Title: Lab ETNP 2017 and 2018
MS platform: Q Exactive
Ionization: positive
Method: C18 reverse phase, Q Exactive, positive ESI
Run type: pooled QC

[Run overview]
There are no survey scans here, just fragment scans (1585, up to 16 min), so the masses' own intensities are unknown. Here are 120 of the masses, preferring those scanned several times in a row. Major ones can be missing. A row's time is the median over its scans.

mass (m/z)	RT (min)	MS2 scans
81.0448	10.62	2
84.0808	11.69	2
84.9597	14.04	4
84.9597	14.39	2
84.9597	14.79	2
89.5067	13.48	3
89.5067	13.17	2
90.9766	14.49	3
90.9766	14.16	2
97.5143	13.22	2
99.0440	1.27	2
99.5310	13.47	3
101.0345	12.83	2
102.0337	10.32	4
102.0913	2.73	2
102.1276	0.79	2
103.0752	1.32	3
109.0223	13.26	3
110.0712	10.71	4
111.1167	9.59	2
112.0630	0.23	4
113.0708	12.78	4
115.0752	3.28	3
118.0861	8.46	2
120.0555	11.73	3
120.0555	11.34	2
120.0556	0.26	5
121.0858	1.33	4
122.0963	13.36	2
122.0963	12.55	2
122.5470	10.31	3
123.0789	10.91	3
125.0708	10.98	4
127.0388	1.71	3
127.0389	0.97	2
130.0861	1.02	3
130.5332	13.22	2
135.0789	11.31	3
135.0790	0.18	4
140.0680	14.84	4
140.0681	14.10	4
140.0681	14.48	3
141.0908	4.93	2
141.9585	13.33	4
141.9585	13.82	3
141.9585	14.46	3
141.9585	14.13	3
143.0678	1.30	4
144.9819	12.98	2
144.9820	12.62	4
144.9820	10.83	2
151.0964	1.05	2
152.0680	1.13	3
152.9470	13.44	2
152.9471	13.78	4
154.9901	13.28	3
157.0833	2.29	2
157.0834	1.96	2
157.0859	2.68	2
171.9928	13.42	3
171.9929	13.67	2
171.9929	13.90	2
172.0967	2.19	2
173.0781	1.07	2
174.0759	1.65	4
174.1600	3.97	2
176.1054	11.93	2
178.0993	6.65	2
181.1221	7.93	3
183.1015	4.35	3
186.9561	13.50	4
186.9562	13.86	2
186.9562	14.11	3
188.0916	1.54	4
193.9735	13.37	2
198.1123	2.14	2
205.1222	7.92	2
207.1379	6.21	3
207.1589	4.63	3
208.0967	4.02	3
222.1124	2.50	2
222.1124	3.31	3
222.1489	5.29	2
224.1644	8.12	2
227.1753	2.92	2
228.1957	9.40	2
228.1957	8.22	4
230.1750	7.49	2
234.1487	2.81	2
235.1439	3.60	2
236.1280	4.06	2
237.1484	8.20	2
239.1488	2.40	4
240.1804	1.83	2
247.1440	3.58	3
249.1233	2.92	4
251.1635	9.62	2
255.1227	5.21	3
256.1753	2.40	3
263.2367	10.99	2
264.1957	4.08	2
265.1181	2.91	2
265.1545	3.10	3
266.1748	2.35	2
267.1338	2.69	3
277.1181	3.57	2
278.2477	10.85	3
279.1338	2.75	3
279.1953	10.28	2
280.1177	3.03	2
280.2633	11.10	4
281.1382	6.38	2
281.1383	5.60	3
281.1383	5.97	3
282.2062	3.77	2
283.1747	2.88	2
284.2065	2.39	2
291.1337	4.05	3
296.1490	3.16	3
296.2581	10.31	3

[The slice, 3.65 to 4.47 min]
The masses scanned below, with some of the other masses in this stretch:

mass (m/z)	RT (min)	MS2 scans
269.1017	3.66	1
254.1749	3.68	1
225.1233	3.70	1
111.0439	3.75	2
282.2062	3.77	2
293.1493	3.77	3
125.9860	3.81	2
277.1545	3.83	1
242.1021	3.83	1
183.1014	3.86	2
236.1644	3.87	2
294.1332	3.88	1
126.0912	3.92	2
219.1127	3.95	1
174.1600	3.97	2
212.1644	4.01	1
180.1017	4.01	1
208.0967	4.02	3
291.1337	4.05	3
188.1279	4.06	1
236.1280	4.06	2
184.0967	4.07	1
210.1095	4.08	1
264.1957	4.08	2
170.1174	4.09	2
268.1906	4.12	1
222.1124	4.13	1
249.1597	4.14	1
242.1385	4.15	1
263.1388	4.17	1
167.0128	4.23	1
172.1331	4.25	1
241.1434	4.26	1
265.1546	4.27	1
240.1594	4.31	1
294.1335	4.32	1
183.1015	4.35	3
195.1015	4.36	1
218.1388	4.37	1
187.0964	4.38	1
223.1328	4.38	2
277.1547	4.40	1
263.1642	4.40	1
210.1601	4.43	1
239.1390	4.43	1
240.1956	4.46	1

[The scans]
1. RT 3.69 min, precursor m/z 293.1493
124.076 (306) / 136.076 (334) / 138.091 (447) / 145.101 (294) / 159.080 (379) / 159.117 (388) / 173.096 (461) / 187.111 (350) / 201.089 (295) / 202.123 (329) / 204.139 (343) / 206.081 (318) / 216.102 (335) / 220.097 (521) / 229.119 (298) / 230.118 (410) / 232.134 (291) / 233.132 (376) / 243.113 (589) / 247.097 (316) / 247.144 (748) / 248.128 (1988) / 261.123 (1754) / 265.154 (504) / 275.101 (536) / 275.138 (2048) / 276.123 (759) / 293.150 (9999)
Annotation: C15H21N2O4+; most likely C15H20N2O4 as [M+H]+. No structure assigned. Estimated probability 0.74.
Assigned peaks:
293.150: precursor
276.123: C15H18NO4+
275.138: C15H19N2O3+
265.154: C14H21N2O3+
261.123: C14H17N2O3+
248.128: C14H18NO3+
247.144: C14H19N2O2+
247.097: C14H15O4+
243.113: C14H15N2O2+
232.134: C14H18NO2+
230.118: C14H16NO2+
220.097: C12H14NO3+
216.102: C13H14NO2+
206.081: C11H12NO3+
204.139: C13H18NO+
202.123: C13H16NO+
187.111: C13H15O+
173.096: C12H13O+
159.117: C12H15+
159.080: C11H11O+
145.101: C11H13+
138.091: C8H12NO+
136.076: C8H10NO+
124.076: C7H10NO+
Structure candidates for C15H20N2O4 [M+H]+, most likely first:
Bripiodionen, CC(C)C1OC(=C2C(=O)C(CC(N)=O)N=C2O)C=CC1C: 0.06
Epiderstatin, CC1CC(C)C(O)=NC1=CC(=O)CC1CC(=O)N=C(O)C1: 0.05
not listed: 0.89

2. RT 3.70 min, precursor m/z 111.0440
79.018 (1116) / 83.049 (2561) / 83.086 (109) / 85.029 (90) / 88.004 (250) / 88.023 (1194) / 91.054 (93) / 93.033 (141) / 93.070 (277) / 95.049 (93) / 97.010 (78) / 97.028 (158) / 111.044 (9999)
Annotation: Composition C6H7O2+; not identified further. Estimated probability 0.99.
Assigned peaks:
111.044: precursor
97.028: C5H5O2+
93.033: C6H5O+
83.049: C5H7O+
79.018: C5H3O+
Structure candidates for C6H6O2 [M+H]+, most likely first:
methyl pent-4-en-2-ynoate, C=CC#CC(=O)OC: 0.22
5-methoxypent-4-en-2-ynal, COC=CC#CC=O: 0.03
not listed: 0.75

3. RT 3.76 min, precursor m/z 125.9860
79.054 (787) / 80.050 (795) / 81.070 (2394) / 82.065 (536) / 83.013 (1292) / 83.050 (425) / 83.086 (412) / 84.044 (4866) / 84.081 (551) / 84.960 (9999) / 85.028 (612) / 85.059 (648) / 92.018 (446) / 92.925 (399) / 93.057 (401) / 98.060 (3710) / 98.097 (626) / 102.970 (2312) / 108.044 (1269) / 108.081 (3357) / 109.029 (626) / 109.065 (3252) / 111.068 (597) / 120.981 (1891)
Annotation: No confident match or formula.

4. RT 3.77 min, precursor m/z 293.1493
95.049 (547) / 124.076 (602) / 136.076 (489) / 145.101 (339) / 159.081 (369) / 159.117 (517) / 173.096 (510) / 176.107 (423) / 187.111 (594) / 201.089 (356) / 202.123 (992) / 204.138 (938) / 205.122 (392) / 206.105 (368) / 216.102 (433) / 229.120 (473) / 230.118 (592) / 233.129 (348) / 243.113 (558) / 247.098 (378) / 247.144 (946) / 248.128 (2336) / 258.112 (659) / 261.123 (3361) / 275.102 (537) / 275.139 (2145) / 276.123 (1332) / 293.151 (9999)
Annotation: C15H21N2O4+; most likely C15H20N2O4 as [M+H]+. No structure assigned. Estimated probability 0.74.
Assigned peaks:
293.151: precursor
276.123: C15H18NO4+
275.139: C15H19N2O3+
261.123: C14H17N2O3+
258.112: C15H16NO3+
248.128: C14H18NO3+
247.144: C14H19N2O2+
243.113: C14H15N2O2+
233.129: C13H17N2O2+
230.118: C14H16NO2+
216.102: C13H14NO2+
206.105: C11H14N2O2+•
205.122: C13H17O2+
204.138: C13H18NO+
202.123: C13H16NO+
187.111: C13H15O+
176.107: C11H14NO+
173.096: C12H13O+
159.117: C12H15+
159.081: C11H11O+
145.101: C11H13+
136.076: C8H10NO+
124.076: C7H10NO+
95.049: C6H7O+
Structure candidates for C15H20N2O4 [M+H]+, most likely first:
Bripiodionen, CC(C)C1OC(=C2C(=O)C(CC(N)=O)N=C2O)C=CC1C: 0.06
Epiderstatin, CC1CC(C)C(O)=NC1=CC(=O)CC1CC(=O)N=C(O)C1: 0.05
not listed: 0.89

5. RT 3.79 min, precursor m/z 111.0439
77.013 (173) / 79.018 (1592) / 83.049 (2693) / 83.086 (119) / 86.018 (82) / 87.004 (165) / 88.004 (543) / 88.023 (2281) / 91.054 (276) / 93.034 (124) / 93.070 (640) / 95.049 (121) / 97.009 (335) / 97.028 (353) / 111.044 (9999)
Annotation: Composition C6H7O2+; not identified further. Estimated probability 0.99.
Assigned peaks:
111.044: precursor
97.028: C5H5O2+
93.034: C6H5O+
83.049: C5H7O+
79.018: C5H3O+
Structure candidates for C6H6O2 [M+H]+, most likely first:
methyl pent-4-en-2-ynoate, C=CC#CC(=O)OC: 0.22
5-methoxypent-4-en-2-ynal, COC=CC#CC=O: 0.03
not listed: 0.75

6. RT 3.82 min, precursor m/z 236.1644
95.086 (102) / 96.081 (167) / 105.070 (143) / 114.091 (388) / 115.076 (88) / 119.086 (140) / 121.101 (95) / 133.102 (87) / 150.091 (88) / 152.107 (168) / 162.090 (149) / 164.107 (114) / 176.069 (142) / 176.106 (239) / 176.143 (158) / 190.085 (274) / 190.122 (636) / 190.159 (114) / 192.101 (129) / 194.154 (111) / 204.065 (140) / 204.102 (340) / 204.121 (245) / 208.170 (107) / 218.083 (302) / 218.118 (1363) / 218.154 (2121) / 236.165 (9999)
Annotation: Composition C14H22NO2+; not identified further. Estimated probability 1.00.
Assigned peaks:
236.165: precursor
218.154: C14H20NO+
208.170: C13H22NO+
194.154: C12H20NO+
190.159: C13H20N+
190.122: C12H16NO+
176.143: C12H18N+
176.106: C11H14NO+
164.107: C10H14NO+
162.090: C10H12NO+
152.107: C9H14NO+
150.091: C9H12NO+
133.102: C10H13+
121.101: C9H13+
119.086: C9H11+
115.076: C6H11O2+
114.091: C6H12NO+
105.070: C8H9+
96.081: C6H10N+
95.086: C7H11+

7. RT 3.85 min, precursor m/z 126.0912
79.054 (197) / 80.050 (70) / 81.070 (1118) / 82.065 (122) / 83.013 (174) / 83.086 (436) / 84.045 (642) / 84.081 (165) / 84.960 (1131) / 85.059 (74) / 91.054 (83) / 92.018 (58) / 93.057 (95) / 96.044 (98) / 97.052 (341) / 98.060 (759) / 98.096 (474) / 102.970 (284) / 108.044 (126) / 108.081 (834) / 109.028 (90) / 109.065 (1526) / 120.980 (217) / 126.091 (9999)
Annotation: C7H12NO+; most likely C7H11NO as [M+H]+. No structure assigned. Estimated probability 0.81.
Assigned peaks:
126.091: precursor
109.065: C7H9O+
108.081: C7H10N+
98.096: C6H12N+
98.060: C5H8NO+
96.044: C5H6NO+
91.054: C7H7+
84.081: C5H10N+
84.045: C4H6NO+
83.086: C6H11+
82.065: C5H8N+
81.070: C6H9+
80.050: C5H6N+
79.054: C6H7+
Structure candidates for C7H11NO [M+H]+, most likely first:
4-ethyl-3-methyl-1,2-dihydropyrrol-5-one, CCC1=C(C)CNC1=O: 0.16
4-propyl-1,2-dihydropyrrol-5-one, CCCC1=CCNC1=O: 0.08
not listed: 0.76

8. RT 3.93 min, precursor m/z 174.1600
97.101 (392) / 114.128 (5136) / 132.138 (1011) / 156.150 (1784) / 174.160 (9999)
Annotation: C8H20N3O+; most likely C8H19N3O as [M+H]+. No structure assigned. Estimated probability 0.99.
Assigned peaks:
174.160: precursor
156.150: C8H18N3+
132.138: C7H18NO+
114.128: C7H16N+
97.101: C7H13+
Structure candidates for C8H19N3O [M+H]+, most likely first:
2-(6-hydroxyheptyl)guanidine, CC(O)CCCCCN=C(N)N: 0.09
2-(3-hydroxyheptyl)guanidine, CCCCC(O)CCN=C(N)N: 0.08
not listed: 0.83

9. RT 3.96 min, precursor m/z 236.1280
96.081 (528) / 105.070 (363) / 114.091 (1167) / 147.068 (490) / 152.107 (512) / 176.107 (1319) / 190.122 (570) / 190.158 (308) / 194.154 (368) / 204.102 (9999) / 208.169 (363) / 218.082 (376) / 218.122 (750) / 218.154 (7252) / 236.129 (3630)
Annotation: Composition C13H18NO3+; not identified further. Estimated probability 0.99.
Assigned peaks:
236.129: precursor
204.102: C12H14NO2+
190.122: C12H16NO+
176.107: C11H14NO+
152.107: C9H14NO+
114.091: C6H12NO+
96.081: C6H10N+

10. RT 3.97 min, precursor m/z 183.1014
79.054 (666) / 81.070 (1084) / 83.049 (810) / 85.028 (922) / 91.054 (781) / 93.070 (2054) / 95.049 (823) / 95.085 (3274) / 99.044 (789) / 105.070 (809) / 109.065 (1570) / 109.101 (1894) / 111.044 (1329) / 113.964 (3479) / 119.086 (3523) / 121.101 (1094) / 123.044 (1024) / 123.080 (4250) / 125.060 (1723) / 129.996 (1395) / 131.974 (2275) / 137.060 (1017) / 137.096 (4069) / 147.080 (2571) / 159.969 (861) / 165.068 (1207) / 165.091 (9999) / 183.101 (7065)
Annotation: Composition C10H15O3+; not identified further. Estimated probability 1.00.
Assigned peaks:
183.101: precursor
165.091: C10H13O2+
147.080: C10H11O+
137.096: C9H13O+
137.060: C8H9O2+
125.060: C7H9O2+
123.080: C8H11O+
123.044: C7H7O2+
121.101: C9H13+
119.086: C9H11+
111.044: C6H7O2+
109.101: C8H13+
109.065: C7H9O+
105.070: C8H9+
99.044: C5H7O2+
95.085: C7H11+
95.049: C6H7O+
93.070: C7H9+
91.054: C7H7+
85.028: C4H5O2+
83.049: C5H7O+
81.070: C6H9+
79.054: C6H7+

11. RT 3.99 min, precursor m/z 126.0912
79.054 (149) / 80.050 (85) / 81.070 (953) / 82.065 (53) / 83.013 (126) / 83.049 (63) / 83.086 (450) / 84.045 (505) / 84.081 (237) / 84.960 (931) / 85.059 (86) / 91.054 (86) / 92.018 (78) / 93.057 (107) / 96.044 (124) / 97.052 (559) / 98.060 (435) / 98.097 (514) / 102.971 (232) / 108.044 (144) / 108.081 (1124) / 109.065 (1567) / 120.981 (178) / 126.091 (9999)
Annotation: Composition C7H12NO+; not identified further. Estimated probability 0.99.
Assigned peaks:
126.091: precursor
109.065: C7H9O+
108.081: C7H10N+
98.097: C6H12N+
98.060: C5H8NO+
96.044: C5H6NO+
91.054: C7H7+
84.081: C5H10N+
84.045: C4H6NO+
83.086: C6H11+
81.070: C6H9+
80.050: C5H6N+
79.054: C6H7+

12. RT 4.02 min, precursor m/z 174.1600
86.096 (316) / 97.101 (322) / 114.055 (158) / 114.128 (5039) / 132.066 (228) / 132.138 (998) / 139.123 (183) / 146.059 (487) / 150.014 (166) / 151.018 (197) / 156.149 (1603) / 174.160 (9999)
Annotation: C8H20N3O+; most likely C8H19N3O as [M+H]+. No structure assigned. Estimated probability 0.97.
Assigned peaks:
174.160: precursor
156.149: C8H18N3+
132.138: C7H18NO+
114.128: C7H16N+
97.101: C7H13+
86.096: C5H12N+
Structure candidates for C8H19N3O [M+H]+, most likely first:
2-(6-hydroxyheptyl)guanidine, CC(O)CCCCCN=C(N)N: 0.09
2-(3-hydroxyheptyl)guanidine, CCCCC(O)CCN=C(N)N: 0.08
not listed: 0.83

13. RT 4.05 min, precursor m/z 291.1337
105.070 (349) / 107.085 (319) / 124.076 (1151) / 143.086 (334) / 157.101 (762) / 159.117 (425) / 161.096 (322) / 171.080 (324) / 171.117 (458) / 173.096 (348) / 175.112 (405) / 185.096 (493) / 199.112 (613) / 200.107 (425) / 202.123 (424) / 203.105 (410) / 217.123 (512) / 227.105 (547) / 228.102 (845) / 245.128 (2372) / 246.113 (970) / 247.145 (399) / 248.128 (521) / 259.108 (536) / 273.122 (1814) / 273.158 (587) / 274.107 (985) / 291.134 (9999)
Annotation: Composition C15H19N2O4+; not identified further. Estimated probability 0.99.
Assigned peaks:
291.134: precursor
274.107: C15H16NO4+
259.108: C14H15N2O3+
248.128: C14H18NO3+
246.113: C14H16NO3+
245.128: C14H17N2O2+
228.102: C14H14NO2+
217.123: C14H17O2+
202.123: C13H16NO+
200.107: C13H14NO+
199.112: C14H15O+
185.096: C13H13O+
175.112: C12H15O+
173.096: C12H13O+
171.117: C13H15+
171.080: C12H11O+
161.096: C11H13O+
159.117: C12H15+
157.101: C12H13+
143.086: C11H11+
124.076: C7H10NO+
107.085: C8H11+
105.070: C8H9+

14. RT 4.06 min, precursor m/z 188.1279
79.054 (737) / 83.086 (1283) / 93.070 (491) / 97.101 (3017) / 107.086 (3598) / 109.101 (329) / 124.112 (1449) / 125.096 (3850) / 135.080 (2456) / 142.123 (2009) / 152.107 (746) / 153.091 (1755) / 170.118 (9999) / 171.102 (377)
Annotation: Tentatively 9-amino-9-oxononanoic acid, NC(=O)CCCCCCCC(=O)O (C9H17NO3, [M+H]+). Estimated probability 0.53. Class: Fatty Acyls.
Assigned peaks:
170.118: C9H16NO2+
153.091: C9H13O2+
152.107: C9H14NO+
142.123: C8H16NO+
135.080: C9H11O+
125.096: C8H13O+
124.112: C8H14N+
107.086: C8H11+
97.101: C7H13+
93.070: C7H9+
83.086: C6H11+
79.054: C6H7+
Structure candidates for C9H17NO3 [M+H]+, most likely first:
9-amino-9-oxononanoic acid, NC(=O)CCCCCCCC(=O)O: 0.53
8-amino-7-oxononanoic acid, CC(N)C(=O)CCCCCC(=O)O: 0.07
8-amino-2-methyl-8-oxooctanoic acid, CC(CCCCCC(N)=O)C(=O)O: 0.05
not listed: 0.35

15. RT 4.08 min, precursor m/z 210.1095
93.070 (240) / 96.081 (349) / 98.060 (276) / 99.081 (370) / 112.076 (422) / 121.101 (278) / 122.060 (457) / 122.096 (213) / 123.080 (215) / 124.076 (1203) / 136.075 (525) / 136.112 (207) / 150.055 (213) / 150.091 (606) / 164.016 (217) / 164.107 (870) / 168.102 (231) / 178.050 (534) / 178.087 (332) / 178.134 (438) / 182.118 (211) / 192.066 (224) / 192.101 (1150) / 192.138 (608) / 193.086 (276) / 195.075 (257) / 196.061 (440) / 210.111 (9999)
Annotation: Comes out with scan 14, and together they fit one molecule, C9H17NO3, as [M+H]+ there and [M+Na]+ here. That would make the ion C9H17NNaO3+.
Assigned peaks:
210.111: precursor
168.102: C9H14NO2+
150.091: C9H12NO+
136.112: C9H14N+
136.075: C8H10NO+
124.076: C7H10NO+
123.080: C8H11O+
122.096: C8H12N+
122.060: C7H8NO+
121.101: C9H13+
112.076: C6H10NO+
99.081: C6H11O+
98.060: C5H8NO+
96.081: C6H10N+
93.070: C7H9+

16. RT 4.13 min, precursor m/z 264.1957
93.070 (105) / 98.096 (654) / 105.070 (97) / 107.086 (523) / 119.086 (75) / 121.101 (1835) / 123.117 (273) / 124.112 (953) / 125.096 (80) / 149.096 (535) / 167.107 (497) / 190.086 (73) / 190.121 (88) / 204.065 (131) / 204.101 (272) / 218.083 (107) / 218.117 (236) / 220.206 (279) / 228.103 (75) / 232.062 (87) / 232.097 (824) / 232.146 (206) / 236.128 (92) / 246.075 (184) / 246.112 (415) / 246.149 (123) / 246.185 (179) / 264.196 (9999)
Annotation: Composition C16H26NO2+; not identified further. Estimated probability 1.00.
Assigned peaks:
264.196: precursor
246.185: C16H24NO+
232.146: C15H20O2+•
220.206: C15H26N+
167.107: C10H15O2+
149.096: C10H13O+
125.096: C8H13O+
124.112: C8H14N+
123.117: C9H15+
121.101: C9H13+
119.086: C9H11+
107.086: C8H11+
105.070: C8H9+
98.096: C6H12N+
93.070: C7H9+

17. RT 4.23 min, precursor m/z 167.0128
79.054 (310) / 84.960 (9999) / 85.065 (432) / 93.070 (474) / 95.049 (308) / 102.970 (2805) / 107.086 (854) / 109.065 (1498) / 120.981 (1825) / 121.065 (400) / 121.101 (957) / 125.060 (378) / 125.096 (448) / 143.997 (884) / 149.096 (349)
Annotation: Likely inorganic or metal-containing ion. Estimated probability 0.80.

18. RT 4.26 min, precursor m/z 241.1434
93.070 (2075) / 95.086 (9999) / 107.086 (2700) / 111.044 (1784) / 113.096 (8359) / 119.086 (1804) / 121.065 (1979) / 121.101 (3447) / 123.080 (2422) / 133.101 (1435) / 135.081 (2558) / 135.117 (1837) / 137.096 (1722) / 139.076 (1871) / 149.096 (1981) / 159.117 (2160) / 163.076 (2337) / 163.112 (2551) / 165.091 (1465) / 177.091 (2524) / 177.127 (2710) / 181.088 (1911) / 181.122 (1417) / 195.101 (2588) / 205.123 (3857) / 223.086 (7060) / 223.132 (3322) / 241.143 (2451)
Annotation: C13H21O4+; most likely C13H20O4 as [M+H]+. No structure assigned. Estimated probability 0.84.
Assigned peaks:
241.143: precursor
223.132: C13H19O3+
205.123: C13H17O2+
195.101: C11H15O3+
181.122: C11H17O2+
177.127: C12H17O+
177.091: C11H13O2+
165.091: C10H13O2+
163.112: C11H15O+
163.076: C10H11O2+
159.117: C12H15+
149.096: C10H13O+
139.076: C8H11O2+
137.096: C9H13O+
135.117: C10H15+
135.081: C9H11O+
133.101: C10H13+
123.080: C8H11O+
121.101: C9H13+
121.065: C8H9O+
119.086: C9H11+
113.096: C7H13O+
111.044: C6H7O2+
107.086: C8H11+
95.086: C7H11+
93.070: C7H9+

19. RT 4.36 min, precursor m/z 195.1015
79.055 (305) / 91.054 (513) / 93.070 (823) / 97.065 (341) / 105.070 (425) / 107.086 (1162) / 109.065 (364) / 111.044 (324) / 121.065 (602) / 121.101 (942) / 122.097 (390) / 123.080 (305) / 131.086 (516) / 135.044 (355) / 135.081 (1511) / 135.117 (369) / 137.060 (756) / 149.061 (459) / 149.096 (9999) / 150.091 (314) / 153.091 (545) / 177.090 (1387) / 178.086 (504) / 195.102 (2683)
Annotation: C11H15O3+; most likely C11H14O3 as [M+H]+. No structure assigned. Estimated probability 0.86.
Assigned peaks:
195.102: precursor
177.090: C11H13O2+
153.091: C9H13O2+
149.096: C10H13O+
137.060: C8H9O2+
135.081: C9H11O+
131.086: C10H11+
121.101: C9H13+
121.065: C8H9O+
107.086: C8H11+
105.070: C8H9+
93.070: C7H9+
91.054: C7H7+

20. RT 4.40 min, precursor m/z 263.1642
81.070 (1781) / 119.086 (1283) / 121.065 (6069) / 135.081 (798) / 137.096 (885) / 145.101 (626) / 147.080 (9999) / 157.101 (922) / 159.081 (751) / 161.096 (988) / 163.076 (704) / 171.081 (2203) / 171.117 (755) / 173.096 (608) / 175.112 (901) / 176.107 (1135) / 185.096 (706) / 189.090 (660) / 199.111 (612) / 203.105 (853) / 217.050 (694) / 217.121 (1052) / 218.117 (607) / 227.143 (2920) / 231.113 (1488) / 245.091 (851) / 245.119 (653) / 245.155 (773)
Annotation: C16H23O3+; most likely C16H22O3 as [M+H]+. No structure assigned. Estimated probability 0.80.
Assigned peaks:
227.143: C16H19O+
199.111: C14H15O+
189.090: C12H13O2+
185.096: C13H13O+
175.112: C12H15O+
173.096: C12H13O+
171.117: C13H15+
163.076: C10H11O2+
161.096: C11H13O+
159.081: C11H11O+
157.101: C12H13+
147.080: C10H11O+
145.101: C11H13+
137.096: C9H13O+
135.081: C9H11O+
121.065: C8H9O+
119.086: C9H11+
81.070: C6H9+

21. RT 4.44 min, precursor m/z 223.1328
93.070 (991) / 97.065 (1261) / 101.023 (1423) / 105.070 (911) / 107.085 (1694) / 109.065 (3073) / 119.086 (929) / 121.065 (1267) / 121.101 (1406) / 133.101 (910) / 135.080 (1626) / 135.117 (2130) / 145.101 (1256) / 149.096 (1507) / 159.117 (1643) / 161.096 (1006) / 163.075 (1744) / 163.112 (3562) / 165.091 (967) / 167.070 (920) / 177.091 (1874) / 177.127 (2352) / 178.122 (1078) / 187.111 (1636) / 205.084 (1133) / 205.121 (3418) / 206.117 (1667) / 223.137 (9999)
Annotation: Mass differences fit CH2O2 to 177.127, C2H6O to 177.091, C2H4O2 to 163.112, CH2O2 + H2O to 159.117. Small ions: 167.070 C9H11O3+, 163.112 C11H15O+, 159.117 C12H15+, 149.096 C10H13O+, 145.101 C11H13+, 135.117 C10H15+, 135.080 C9H11O+, 133.101 C10H13+, 121.101 C9H13+, 121.065 C8H9O+, 119.086 C9H11+, 109.065 C7H9O+, 107.085 C8H11+, 105.070 C8H9+, 101.023 C4H5O3+, 97.065 C6H9O+, 93.070 C7H9+.

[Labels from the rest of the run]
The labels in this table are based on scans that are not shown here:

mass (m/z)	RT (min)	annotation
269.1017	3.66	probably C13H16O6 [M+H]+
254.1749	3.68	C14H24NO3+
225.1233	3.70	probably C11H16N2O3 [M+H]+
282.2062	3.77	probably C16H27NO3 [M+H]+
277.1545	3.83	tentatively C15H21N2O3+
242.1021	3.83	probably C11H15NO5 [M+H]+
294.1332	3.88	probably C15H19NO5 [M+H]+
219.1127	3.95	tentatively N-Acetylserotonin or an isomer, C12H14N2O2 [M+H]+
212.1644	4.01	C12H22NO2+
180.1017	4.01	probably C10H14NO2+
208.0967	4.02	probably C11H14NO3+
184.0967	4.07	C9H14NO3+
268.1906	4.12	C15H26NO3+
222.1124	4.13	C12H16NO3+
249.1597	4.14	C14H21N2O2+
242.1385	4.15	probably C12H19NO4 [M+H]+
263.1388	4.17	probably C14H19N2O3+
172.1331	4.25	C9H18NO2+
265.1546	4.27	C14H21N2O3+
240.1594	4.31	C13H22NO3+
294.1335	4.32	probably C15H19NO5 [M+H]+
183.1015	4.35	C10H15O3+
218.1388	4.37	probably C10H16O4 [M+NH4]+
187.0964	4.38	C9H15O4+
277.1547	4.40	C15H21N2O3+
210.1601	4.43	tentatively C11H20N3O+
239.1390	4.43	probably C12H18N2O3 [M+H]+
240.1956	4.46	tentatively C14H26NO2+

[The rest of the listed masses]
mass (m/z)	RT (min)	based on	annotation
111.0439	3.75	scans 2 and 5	C6H7O2+
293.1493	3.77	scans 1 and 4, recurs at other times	probably C15H20N2O4 [M+H]+ (perhaps background, or a peak's tail)
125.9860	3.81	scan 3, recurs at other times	not assigned (perhaps background, or a peak's tail)
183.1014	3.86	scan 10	C10H15O3+
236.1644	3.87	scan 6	C14H22NO2+
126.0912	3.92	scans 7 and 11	probably C7H11NO [M+H]+
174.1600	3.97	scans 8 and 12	probably C8H19N3O [M+H]+
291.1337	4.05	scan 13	C15H19N2O4+
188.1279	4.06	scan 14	tentatively 9-amino-9-oxononanoic acid, C9H17NO3 [M+H]+
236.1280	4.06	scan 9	C13H18NO3+
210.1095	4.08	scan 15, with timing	probably [M+Na]+ of the molecule that gives 188.1279 (tentatively 9-amino-9-oxononanoic acid)
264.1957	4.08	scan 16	C16H26NO2+
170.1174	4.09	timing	probably [M+H-H2O]+ of the molecule that gives 188.1279 (tentatively 9-amino-9-oxononanoic acid)
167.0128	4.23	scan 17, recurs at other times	probably an inorganic or metal-containing ion (perhaps background, or a peak's tail)
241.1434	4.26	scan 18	probably C13H20O4 [M+H]+
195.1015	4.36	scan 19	probably C11H14O3 [M+H]+
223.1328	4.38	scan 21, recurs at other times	not assigned (perhaps background, or a peak's tail)
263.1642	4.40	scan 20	probably C16H22O3 [M+H]+

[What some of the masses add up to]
- At 4.06 min, 3 masses probably come from one molecule, tentatively 9-amino-9-oxononanoic acid (C9H17NO3): 188.1279 [M+H]+, 210.1095 [M+Na]+ and 170.1174 [M+H-H2O]+.